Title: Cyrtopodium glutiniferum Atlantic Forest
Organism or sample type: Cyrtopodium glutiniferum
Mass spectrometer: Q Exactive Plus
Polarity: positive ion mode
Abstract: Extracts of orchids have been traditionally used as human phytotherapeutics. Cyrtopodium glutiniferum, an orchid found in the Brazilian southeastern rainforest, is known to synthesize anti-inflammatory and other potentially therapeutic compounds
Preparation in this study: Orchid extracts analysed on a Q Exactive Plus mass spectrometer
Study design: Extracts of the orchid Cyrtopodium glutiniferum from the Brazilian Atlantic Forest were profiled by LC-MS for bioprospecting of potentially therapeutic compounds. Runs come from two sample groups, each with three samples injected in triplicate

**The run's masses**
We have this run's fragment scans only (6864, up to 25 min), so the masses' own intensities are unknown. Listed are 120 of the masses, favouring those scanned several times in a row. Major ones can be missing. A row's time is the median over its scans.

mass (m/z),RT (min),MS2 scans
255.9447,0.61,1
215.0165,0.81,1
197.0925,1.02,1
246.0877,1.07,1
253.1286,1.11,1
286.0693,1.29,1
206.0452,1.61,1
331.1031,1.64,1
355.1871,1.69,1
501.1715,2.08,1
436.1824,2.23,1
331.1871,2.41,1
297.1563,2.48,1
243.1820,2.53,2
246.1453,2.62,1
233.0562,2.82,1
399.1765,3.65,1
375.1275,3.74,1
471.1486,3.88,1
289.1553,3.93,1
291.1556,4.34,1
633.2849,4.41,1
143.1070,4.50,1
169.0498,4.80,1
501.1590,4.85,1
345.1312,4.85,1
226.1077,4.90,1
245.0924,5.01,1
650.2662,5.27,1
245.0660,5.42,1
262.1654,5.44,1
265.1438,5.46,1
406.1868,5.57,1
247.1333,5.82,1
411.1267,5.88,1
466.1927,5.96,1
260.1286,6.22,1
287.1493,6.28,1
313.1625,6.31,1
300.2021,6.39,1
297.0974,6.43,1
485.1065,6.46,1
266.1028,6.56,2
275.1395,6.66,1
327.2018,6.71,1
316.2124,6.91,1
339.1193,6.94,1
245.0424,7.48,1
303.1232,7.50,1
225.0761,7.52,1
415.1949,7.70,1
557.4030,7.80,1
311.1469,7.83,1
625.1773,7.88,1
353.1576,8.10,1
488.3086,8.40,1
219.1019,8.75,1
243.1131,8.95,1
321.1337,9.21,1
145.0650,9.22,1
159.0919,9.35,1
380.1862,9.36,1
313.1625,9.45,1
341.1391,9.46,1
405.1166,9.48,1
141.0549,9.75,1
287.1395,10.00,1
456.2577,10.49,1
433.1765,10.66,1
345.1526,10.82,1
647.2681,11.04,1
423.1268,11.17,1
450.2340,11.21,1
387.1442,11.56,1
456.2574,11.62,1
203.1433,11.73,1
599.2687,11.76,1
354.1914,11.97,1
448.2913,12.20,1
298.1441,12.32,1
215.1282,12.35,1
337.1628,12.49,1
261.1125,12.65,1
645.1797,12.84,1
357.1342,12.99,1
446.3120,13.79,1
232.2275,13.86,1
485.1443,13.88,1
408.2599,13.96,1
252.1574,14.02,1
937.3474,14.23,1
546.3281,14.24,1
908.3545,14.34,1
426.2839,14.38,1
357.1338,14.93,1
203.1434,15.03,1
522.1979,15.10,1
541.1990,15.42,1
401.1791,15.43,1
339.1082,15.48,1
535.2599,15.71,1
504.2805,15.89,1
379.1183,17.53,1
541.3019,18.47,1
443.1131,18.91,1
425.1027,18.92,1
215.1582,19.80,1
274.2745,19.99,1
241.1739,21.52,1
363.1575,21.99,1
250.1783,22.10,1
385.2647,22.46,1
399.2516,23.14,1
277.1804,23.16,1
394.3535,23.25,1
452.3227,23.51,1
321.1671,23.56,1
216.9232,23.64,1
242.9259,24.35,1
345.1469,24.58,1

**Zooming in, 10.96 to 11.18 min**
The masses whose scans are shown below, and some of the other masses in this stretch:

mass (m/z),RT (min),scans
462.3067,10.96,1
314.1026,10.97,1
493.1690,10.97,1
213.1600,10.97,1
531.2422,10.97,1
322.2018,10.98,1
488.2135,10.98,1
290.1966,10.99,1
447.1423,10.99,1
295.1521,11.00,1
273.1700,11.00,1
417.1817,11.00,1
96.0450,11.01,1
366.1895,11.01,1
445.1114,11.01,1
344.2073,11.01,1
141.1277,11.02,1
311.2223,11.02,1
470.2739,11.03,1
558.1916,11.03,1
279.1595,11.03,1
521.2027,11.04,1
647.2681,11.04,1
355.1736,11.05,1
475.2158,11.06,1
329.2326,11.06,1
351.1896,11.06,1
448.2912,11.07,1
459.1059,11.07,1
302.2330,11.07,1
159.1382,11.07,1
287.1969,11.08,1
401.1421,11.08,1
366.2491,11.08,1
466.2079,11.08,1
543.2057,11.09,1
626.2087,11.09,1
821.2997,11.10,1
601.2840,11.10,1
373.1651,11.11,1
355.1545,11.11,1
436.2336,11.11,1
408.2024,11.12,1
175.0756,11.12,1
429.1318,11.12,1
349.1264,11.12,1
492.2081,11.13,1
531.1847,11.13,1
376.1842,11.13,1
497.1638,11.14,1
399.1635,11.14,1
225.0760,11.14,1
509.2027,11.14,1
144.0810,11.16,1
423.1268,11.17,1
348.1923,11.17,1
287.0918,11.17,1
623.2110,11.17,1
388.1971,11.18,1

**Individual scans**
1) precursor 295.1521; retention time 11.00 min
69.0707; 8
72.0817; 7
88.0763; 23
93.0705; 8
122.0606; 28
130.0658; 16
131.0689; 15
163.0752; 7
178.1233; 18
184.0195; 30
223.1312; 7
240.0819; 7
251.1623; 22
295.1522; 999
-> Composition C14H24NaO5+; not identified further. This ion alone may not settle the call.

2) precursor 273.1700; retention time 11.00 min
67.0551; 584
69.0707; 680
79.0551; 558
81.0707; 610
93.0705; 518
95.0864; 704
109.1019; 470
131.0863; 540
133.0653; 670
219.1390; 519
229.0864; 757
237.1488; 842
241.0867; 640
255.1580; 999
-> Losses from the precursor: 2 H2O to 237.1488, 3 H2O to 219.1390. Fragments with one fitting formula: 109.1019 C8H13+, 95.0864 C7H11+, 93.0705 C7H9+, 81.0707 C6H9+, 79.0551 C6H7+.

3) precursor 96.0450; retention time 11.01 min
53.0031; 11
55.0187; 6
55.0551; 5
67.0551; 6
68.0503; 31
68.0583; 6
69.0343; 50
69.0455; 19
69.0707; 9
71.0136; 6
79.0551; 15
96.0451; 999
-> Losses from the precursor: HCN to 69.0343, CO to 68.0503. Fragments with one fitting formula: 68.0503 C4H6N+.

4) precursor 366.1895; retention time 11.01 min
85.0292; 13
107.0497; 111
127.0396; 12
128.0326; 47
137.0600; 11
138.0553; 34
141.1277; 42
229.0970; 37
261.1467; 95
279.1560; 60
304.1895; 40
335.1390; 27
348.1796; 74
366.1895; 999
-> C17H29NNaO6+; most likely C17H29NO6 as [M+Na]+. No structure assigned. (p = 0.98).
Annotated peaks: 85.0292 = C4H5O2+; 107.0497 = C7H7O+; 127.0396 = C6H7O3+; 128.0326 = C3H7NNaO3+; 137.0600 = C8H9O2+; 138.0553 = C7H8NO2+; 141.1277 = C9H17O+; 261.1467 = C14H22NaO3+; 304.1895 = C16H27NNaO3+ (CH2O3 lost); 348.1796 = C17H27NNaO5+ (H2O lost); 366.1895 = precursor

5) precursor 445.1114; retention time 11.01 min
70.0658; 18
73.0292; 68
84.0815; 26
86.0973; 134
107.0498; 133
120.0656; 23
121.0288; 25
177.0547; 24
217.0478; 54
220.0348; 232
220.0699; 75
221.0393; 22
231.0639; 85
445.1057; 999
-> Fragments with one fitting formula: 121.0288 C7H5O2+, 107.0498 C7H7O+, 86.0973 C5H12N+, 84.0815 C5H10N+, 73.0292 C3H5O2+, 70.0658 C4H8N+.

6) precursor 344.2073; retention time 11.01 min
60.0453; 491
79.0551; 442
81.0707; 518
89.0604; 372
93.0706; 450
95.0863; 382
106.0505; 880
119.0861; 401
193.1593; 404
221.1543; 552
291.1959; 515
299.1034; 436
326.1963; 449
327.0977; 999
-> Comes out with scan 4, and the two masses fit one molecule, C17H29NO6, as [M+Na]+ there and [M+H]+ here. The ion is then C17H30NO6+.
Annotated peaks: 60.0453 = C2H6NO+; 79.0551 = C6H7+; 81.0707 = C6H9+; 89.0604 = C4H9O2+; 93.0706 = C7H9+; 95.0863 = C7H11+; 106.0505 = C3H8NO3+; 119.0861 = C9H11+; 193.1593 = C13H21O+; 221.1543 = C14H21O2+

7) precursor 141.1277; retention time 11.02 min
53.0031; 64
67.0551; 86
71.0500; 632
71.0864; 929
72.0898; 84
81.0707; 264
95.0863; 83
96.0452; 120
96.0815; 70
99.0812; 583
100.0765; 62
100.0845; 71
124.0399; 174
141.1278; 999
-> C9H17O+; most likely C9H16O as [M+H]+. No structure assigned. (p = 0.72).
Candidates for C9H16O [M+H]+, with the chance of each: 1-Nonen-4-one, C=CCC(=O)CCCCC (0.12); not listed (0.88)
Annotated peaks: 67.0551 = C5H7+ (C4H10O lost); 71.0500 = C4H7O+ (C5H10 lost); 71.0864 = C5H11+ (C4H6O lost); 81.0707 = C6H9+ (C3H8O lost); 95.0863 = C7H11+ (C2H6O lost); 99.0812 = C6H11O+ (C3H6 lost); 141.1278 = precursor

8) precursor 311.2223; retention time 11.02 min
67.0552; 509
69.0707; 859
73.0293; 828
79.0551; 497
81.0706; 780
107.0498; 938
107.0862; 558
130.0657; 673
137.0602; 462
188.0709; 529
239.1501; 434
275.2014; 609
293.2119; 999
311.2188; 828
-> Losses from the precursor: H2O to 293.2119, 2 H2O to 275.2014. Fragments with one fitting formula: 130.0657 C9H8N+, 107.0862 C8H11+, 107.0498 C7H7O+, 81.0706 C6H9+, 79.0551 C6H7+.

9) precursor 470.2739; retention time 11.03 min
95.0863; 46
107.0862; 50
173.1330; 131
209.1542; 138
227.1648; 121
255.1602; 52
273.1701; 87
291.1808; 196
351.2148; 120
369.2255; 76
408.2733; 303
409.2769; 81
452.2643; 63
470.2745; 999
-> C22H41NNaO8+; most likely C22H41NO8 as [M+Na]+. No structure assigned. A better scan would help confirm this. (p = 0.72).
Annotated peaks: 95.0863 = C7H11+; 107.0862 = C8H11+; 173.1330 = C13H17+; 209.1542 = C13H21O2+; 227.1648 = C13H23O3+; 255.1602 = C14H23O4+; 273.1701 = C14H25O5+; 291.1808 = C14H27O6+; 408.2733 = C21H39NNaO5+ (CH2O3 lost); 452.2643 = C22H39NNaO7+ (H2O lost); 470.2745 = precursor

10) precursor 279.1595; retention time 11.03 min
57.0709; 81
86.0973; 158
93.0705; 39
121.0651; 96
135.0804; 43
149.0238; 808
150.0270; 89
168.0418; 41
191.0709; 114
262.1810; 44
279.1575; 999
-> Fragments with one fitting formula: 149.0238 C8H5O3+, 121.0651 C8H9O+, 86.0973 C5H12N+.

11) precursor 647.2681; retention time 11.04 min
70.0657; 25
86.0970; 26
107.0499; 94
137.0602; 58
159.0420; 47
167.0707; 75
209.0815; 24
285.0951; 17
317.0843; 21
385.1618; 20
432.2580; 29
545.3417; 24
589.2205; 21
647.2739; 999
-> Fragments with one fitting formula: 107.0499 C7H7O+, 86.0970 C5H12N+, 70.0657 C4H8N+.

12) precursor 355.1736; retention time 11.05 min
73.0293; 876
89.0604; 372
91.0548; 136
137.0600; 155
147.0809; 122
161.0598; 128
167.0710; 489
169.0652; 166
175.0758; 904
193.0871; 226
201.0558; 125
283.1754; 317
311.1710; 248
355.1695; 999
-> Fragments with one fitting formula: 147.0809 C10H11O+, 91.0548 C7H7+, 89.0604 C4H9O2+.

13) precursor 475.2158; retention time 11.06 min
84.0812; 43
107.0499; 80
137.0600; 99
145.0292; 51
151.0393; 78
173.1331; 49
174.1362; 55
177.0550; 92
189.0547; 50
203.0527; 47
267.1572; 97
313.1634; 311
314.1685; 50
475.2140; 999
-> Losses from the precursor: C6H10O5 to 313.1634. Fragments with one fitting formula: 174.1362 C6H16N5O+, 173.1331 C13H17+, 151.0393 C8H7O3+, 107.0499 C7H7O+, 84.0812 C5H10N+.

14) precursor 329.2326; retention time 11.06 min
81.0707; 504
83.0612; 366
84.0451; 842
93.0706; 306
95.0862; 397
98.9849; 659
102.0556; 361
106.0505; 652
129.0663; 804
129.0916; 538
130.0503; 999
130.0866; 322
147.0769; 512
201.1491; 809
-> Ion formula probably C18H33O5+. This ion alone may not settle the call. Some main peaks are unassigned, so the spectrum may be mixed.

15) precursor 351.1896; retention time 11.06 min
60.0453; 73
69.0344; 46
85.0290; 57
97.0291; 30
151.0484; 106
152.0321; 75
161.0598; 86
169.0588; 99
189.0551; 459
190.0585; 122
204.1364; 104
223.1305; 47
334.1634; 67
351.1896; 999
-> C16H28N2NaO5+; most likely C16H28N2O5 as [M+Na]+. No structure assigned. (p = 0.97).
Annotated peaks: 60.0453 = C2H6NO+; 69.0344 = C4H5O+; 85.0290 = C4H5O2+; 97.0291 = C5H5O2+; 151.0484 = C5H8N2NaO2+; 152.0321 = C5H7NNaO3+; 161.0598 = C10H9O2+; 169.0588 = C5H10N2NaO3+; 189.0551 = C11H9O3+; 204.1364 = C11H19NNaO+; 223.1305 = C8H19N2O5+; 334.1634 = C16H25NNaO5+ (NH3 lost); 351.1896 = precursor

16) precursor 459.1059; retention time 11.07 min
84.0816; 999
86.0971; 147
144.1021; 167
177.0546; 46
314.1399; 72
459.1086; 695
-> Fragments with one fitting formula: 86.0971 C5H12N+, 84.0816 C5H10N+.

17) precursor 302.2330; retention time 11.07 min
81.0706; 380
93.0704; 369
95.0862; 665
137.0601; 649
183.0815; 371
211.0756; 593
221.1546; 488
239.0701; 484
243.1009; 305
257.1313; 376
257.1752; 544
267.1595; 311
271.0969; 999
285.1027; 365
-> C16H32NO4+; most likely C16H28O4 as [M+NH4]+. No structure assigned. (p = 0.78).
Annotated peaks: 81.0706 = C6H9+; 93.0704 = C7H9+; 95.0862 = C7H11+; 137.0601 = C8H9O2+; 221.1546 = C14H21O2+; 257.1752 = C14H25O4+ (C2H7N lost)

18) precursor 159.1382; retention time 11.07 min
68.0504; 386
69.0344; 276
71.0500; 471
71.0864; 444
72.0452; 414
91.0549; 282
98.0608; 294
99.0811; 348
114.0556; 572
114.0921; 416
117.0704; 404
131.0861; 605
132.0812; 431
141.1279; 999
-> Losses from the precursor: H2O to 141.1279. Fragments with one fitting formula: 141.1279 C9H17O+, 114.0921 C6H12NO+, 99.0811 C6H11O+, 71.0500 C4H7O+.

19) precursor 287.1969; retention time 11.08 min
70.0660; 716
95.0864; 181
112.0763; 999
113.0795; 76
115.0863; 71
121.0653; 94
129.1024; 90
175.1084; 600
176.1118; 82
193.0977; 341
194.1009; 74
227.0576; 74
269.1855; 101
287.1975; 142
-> C14H27N2O4+; most likely C14H26N2O4 as [M+H]+. No structure assigned. (p = 0.83). Class: Carboxylic acids and derivatives.
Candidates for C14H26N2O4 [M+H]+, with the chance of each: CCCCCCC(=O)NCCCC(NC(C)=O)C(=O)O (in silico) (0.05); CCCCCCC(=O)NC(CCCNC(C)=O)C(=O)O (in silico) (0.05); not listed (0.90)
Annotated peaks: 70.0660 = C4H8N+; 95.0864 = C7H11+; 112.0763 = C6H10NO+; 115.0863 = C5H11N2O+; 121.0653 = C8H9O+; 129.1024 = C6H13N2O+; 175.1084 = C7H15N2O3+; 287.1975 = precursor

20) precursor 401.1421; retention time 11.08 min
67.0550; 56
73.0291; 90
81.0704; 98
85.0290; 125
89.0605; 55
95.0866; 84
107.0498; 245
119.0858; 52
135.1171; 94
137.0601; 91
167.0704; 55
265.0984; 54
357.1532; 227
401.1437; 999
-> Losses from the precursor: CO2 to 357.1532. Fragments with one fitting formula: 135.1171 C10H15+, 119.0858 C9H11+, 107.0498 C7H7O+, 89.0605 C4H9O2+, 85.0290 C4H5O2+, 81.0704 C6H9+, 73.0291 C3H5O2+, 67.0550 C5H7+.

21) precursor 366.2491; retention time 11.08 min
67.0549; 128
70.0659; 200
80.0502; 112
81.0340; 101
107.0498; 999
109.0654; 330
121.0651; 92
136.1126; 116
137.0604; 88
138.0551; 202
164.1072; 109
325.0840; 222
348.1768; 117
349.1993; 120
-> Ion formula probably C17H36NO7+. This spectrum alone may not be enough to confirm it. (p = 0.59).
Annotated peaks: 67.0549 = C5H7+; 81.0340 = C5H5O+; 107.0498 = C7H7O+; 109.0654 = C7H9O+; 121.0651 = C8H9O+; 137.0604 = C8H9O2+; 164.1072 = C10H14NO+

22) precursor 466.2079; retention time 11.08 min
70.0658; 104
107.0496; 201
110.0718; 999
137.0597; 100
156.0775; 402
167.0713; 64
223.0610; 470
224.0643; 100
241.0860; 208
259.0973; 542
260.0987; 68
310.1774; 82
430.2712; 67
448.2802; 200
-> Fragments with one fitting formula: 167.0713 C9H11O3+, 156.0775 C6H10N3O2+, 110.0718 C5H8N3+, 107.0496 C7H7O+, 70.0658 C4H8N+.

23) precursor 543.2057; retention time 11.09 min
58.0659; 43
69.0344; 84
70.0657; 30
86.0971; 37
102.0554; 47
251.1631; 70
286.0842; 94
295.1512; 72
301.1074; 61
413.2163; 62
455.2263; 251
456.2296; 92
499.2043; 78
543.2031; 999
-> Fragments with one fitting formula: 102.0554 C4H8NO2+, 86.0971 C5H12N+, 70.0657 C4H8N+, 58.0659 C3H8N+.

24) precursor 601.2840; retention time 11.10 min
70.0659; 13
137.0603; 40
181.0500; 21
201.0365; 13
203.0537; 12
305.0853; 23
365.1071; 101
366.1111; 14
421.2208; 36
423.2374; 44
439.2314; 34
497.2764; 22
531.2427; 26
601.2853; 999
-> Losses from the precursor: C6H10O5 to 439.2314, C6H12O6 to 421.2208. Fragments with one fitting formula: 137.0603 C8H9O2+, 70.0659 C4H8N+.

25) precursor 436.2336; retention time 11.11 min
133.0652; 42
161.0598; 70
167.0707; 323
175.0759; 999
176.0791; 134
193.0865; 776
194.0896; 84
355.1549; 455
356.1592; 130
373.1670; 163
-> C23H34NO7+; most likely C23H30O7 as [M+NH4]+. No structure assigned. (p = 0.75).
Annotated peaks: 133.0652 = C9H9O+; 161.0598 = C10H9O2+; 167.0707 = C9H11O3+; 175.0759 = C11H11O2+; 193.0865 = C11H13O3+; 355.1549 = C21H23O5+; 373.1670 = C21H25O6+

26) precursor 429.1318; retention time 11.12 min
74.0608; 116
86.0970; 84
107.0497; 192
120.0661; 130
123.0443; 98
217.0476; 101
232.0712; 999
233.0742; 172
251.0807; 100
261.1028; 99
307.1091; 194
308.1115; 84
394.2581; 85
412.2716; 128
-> C21H26KO7+; most likely C21H26O7 as [M+K]+. No structure assigned. This ion alone may not settle the call. (p = 0.92).
Annotated peaks: 107.0497 = C7H7O+; 123.0443 = C7H7O2+; 217.0476 = C7H14KO5+

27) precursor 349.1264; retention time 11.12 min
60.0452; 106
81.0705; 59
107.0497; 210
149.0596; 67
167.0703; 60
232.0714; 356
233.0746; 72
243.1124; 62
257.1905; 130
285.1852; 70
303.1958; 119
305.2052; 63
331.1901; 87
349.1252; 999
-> Fragments with one fitting formula: 107.0497 C7H7O+, 81.0705 C6H9+.

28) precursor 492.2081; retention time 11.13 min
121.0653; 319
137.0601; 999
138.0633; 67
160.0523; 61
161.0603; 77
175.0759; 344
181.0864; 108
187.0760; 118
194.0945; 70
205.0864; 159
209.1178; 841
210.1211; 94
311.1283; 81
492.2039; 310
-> Fragments with one fitting formula: 121.0653 C8H9O+.

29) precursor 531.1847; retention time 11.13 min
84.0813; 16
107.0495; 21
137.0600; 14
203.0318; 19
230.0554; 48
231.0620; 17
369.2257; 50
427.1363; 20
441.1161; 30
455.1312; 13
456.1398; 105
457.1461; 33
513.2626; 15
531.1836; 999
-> Fragments with one fitting formula: 107.0495 C7H7O+, 84.0813 C5H10N+.

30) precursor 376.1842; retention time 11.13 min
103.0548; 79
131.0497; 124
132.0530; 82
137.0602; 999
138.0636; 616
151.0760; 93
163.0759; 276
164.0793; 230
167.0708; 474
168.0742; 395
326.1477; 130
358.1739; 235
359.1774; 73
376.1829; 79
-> Losses from the precursor: H2O to 358.1739. Fragments with one fitting formula: 103.0548 C8H7+.

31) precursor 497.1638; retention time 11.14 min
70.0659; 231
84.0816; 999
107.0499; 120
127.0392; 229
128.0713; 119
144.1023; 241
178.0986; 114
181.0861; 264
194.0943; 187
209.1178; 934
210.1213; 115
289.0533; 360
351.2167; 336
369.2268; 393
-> Fragments with one fitting formula: 144.1023 C7H14NO2+, 128.0713 C6H10NO2+, 127.0392 C6H7O3+, 107.0499 C7H7O+, 84.0816 C5H10N+, 70.0659 C4H8N+.

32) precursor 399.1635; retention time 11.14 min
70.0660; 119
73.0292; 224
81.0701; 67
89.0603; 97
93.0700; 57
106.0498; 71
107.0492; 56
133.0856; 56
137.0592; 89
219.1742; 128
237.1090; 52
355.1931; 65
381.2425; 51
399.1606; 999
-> Fragments with one fitting formula: 93.0700 C7H9+, 89.0603 C4H9O2+, 81.0701 C6H9+, 73.0292 C3H5O2+.

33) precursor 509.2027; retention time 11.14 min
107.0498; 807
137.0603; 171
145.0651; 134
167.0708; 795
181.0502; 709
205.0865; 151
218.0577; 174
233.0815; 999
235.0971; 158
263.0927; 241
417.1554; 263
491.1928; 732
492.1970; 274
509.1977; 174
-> C25H33O11+; most likely C25H32O11 as [M+H]+. No structure assigned. (p = 0.98).
Annotated peaks: 107.0498 = C7H7O+; 137.0603 = C8H9O2+; 145.0651 = C10H9O+; 167.0708 = C9H11O3+; 181.0502 = C9H9O4+; 205.0865 = C12H13O3+; 218.0577 = C12H10O4+•; 233.0815 = C13H13O4+; 235.0971 = C13H15O4+; 263.0927 = C14H15O5+; 417.1554 = C22H25O8+ (C3H8O3 lost); 491.1928 = C25H31O10+ (H2O lost)

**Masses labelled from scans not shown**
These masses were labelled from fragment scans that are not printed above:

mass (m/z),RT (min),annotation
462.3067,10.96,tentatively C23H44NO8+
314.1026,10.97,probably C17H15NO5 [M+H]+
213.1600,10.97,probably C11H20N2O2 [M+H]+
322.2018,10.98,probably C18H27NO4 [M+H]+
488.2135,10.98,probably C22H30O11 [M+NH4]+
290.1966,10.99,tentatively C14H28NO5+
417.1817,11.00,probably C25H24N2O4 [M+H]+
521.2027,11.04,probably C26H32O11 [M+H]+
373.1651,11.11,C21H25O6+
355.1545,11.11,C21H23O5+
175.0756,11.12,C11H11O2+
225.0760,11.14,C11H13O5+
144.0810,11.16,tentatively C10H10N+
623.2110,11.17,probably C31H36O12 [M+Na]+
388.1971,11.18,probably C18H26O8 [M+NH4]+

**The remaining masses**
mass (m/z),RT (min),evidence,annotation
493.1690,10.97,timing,probably [M+Na]+ of the molecule that gives 488.2135 (C22H30O11)
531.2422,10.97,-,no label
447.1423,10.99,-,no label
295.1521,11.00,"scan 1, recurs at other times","probably C14H24NaO5+ (perhaps background, or a peak's tail)"
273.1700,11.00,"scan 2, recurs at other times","no label (perhaps background, or a peak's tail)"
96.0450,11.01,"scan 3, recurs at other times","no label (perhaps background, or a peak's tail)"
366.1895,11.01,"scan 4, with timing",probably [M+Na]+ of the molecule that gives 344.2073 (C17H29NO6)
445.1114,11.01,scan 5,no label
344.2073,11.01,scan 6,probably C17H29NO6 [M+H]+
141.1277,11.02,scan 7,probably C9H16O [M+H]+
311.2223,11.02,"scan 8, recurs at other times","no label (perhaps background, or a peak's tail)"
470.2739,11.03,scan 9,probably C22H41NO8 [M+Na]+
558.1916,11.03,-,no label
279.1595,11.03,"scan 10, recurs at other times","no label (perhaps background, or a peak's tail)"
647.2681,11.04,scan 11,no label
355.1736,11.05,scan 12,no label
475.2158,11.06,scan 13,no label
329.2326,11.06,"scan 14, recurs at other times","tentatively C18H33O5+ (the spectrum may be mixed) (perhaps background, or a peak's tail)"
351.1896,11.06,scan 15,probably C16H28N2O5 [M+Na]+
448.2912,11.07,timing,probably [M+H]+ of the molecule that gives 470.2739 (C22H41NO8)
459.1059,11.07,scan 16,no label
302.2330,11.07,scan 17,probably C16H28O4 [M+NH4]+
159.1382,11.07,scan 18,no label
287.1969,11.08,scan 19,probably C14H26N2O4 [M+H]+
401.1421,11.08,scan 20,no label
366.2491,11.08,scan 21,tentatively C17H36NO7+
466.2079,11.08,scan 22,no label
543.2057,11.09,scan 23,no label
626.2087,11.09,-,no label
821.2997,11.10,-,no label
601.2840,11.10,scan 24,no label
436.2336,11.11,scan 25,probably C23H30O7 [M+NH4]+
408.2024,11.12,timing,probably [M+NH4]+ of the molecule that gives 429.1318 (C21H26O7)
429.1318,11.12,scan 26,probably C21H26O7 [M+K]+
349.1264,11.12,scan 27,no label
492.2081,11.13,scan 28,no label
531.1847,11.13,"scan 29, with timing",probably [M+Na]+ of the molecule that gives 509.2027 (C25H32O11)
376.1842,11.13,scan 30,no label
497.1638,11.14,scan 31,no label
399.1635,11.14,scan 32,no label
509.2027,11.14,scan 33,probably C25H32O11 [M+H]+
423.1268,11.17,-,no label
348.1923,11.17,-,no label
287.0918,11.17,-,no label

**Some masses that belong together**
- At 10.98 min, 2 masses probably come from one molecule, C22H30O11: 488.2135 [M+NH4]+ and 493.1690 [M+Na]+.
- At 11.01 min, 2 masses probably come from one molecule, C17H29NO6: 344.2073 [M+H]+ and 366.1895 [M+Na]+.
- At 11.03 min, 2 masses probably come from one molecule, C22H41NO8: 470.2739 [M+Na]+ and 448.2912 [M+H]+.
- At 11.12 min, 2 masses probably come from one molecule, C21H26O7: 429.1318 [M+K]+ and 408.2024 [M+NH4]+.
- At 11.14 min, 2 masses probably come from one molecule, C25H32O11: 509.2027 [M+H]+ and 531.1847 [M+Na]+.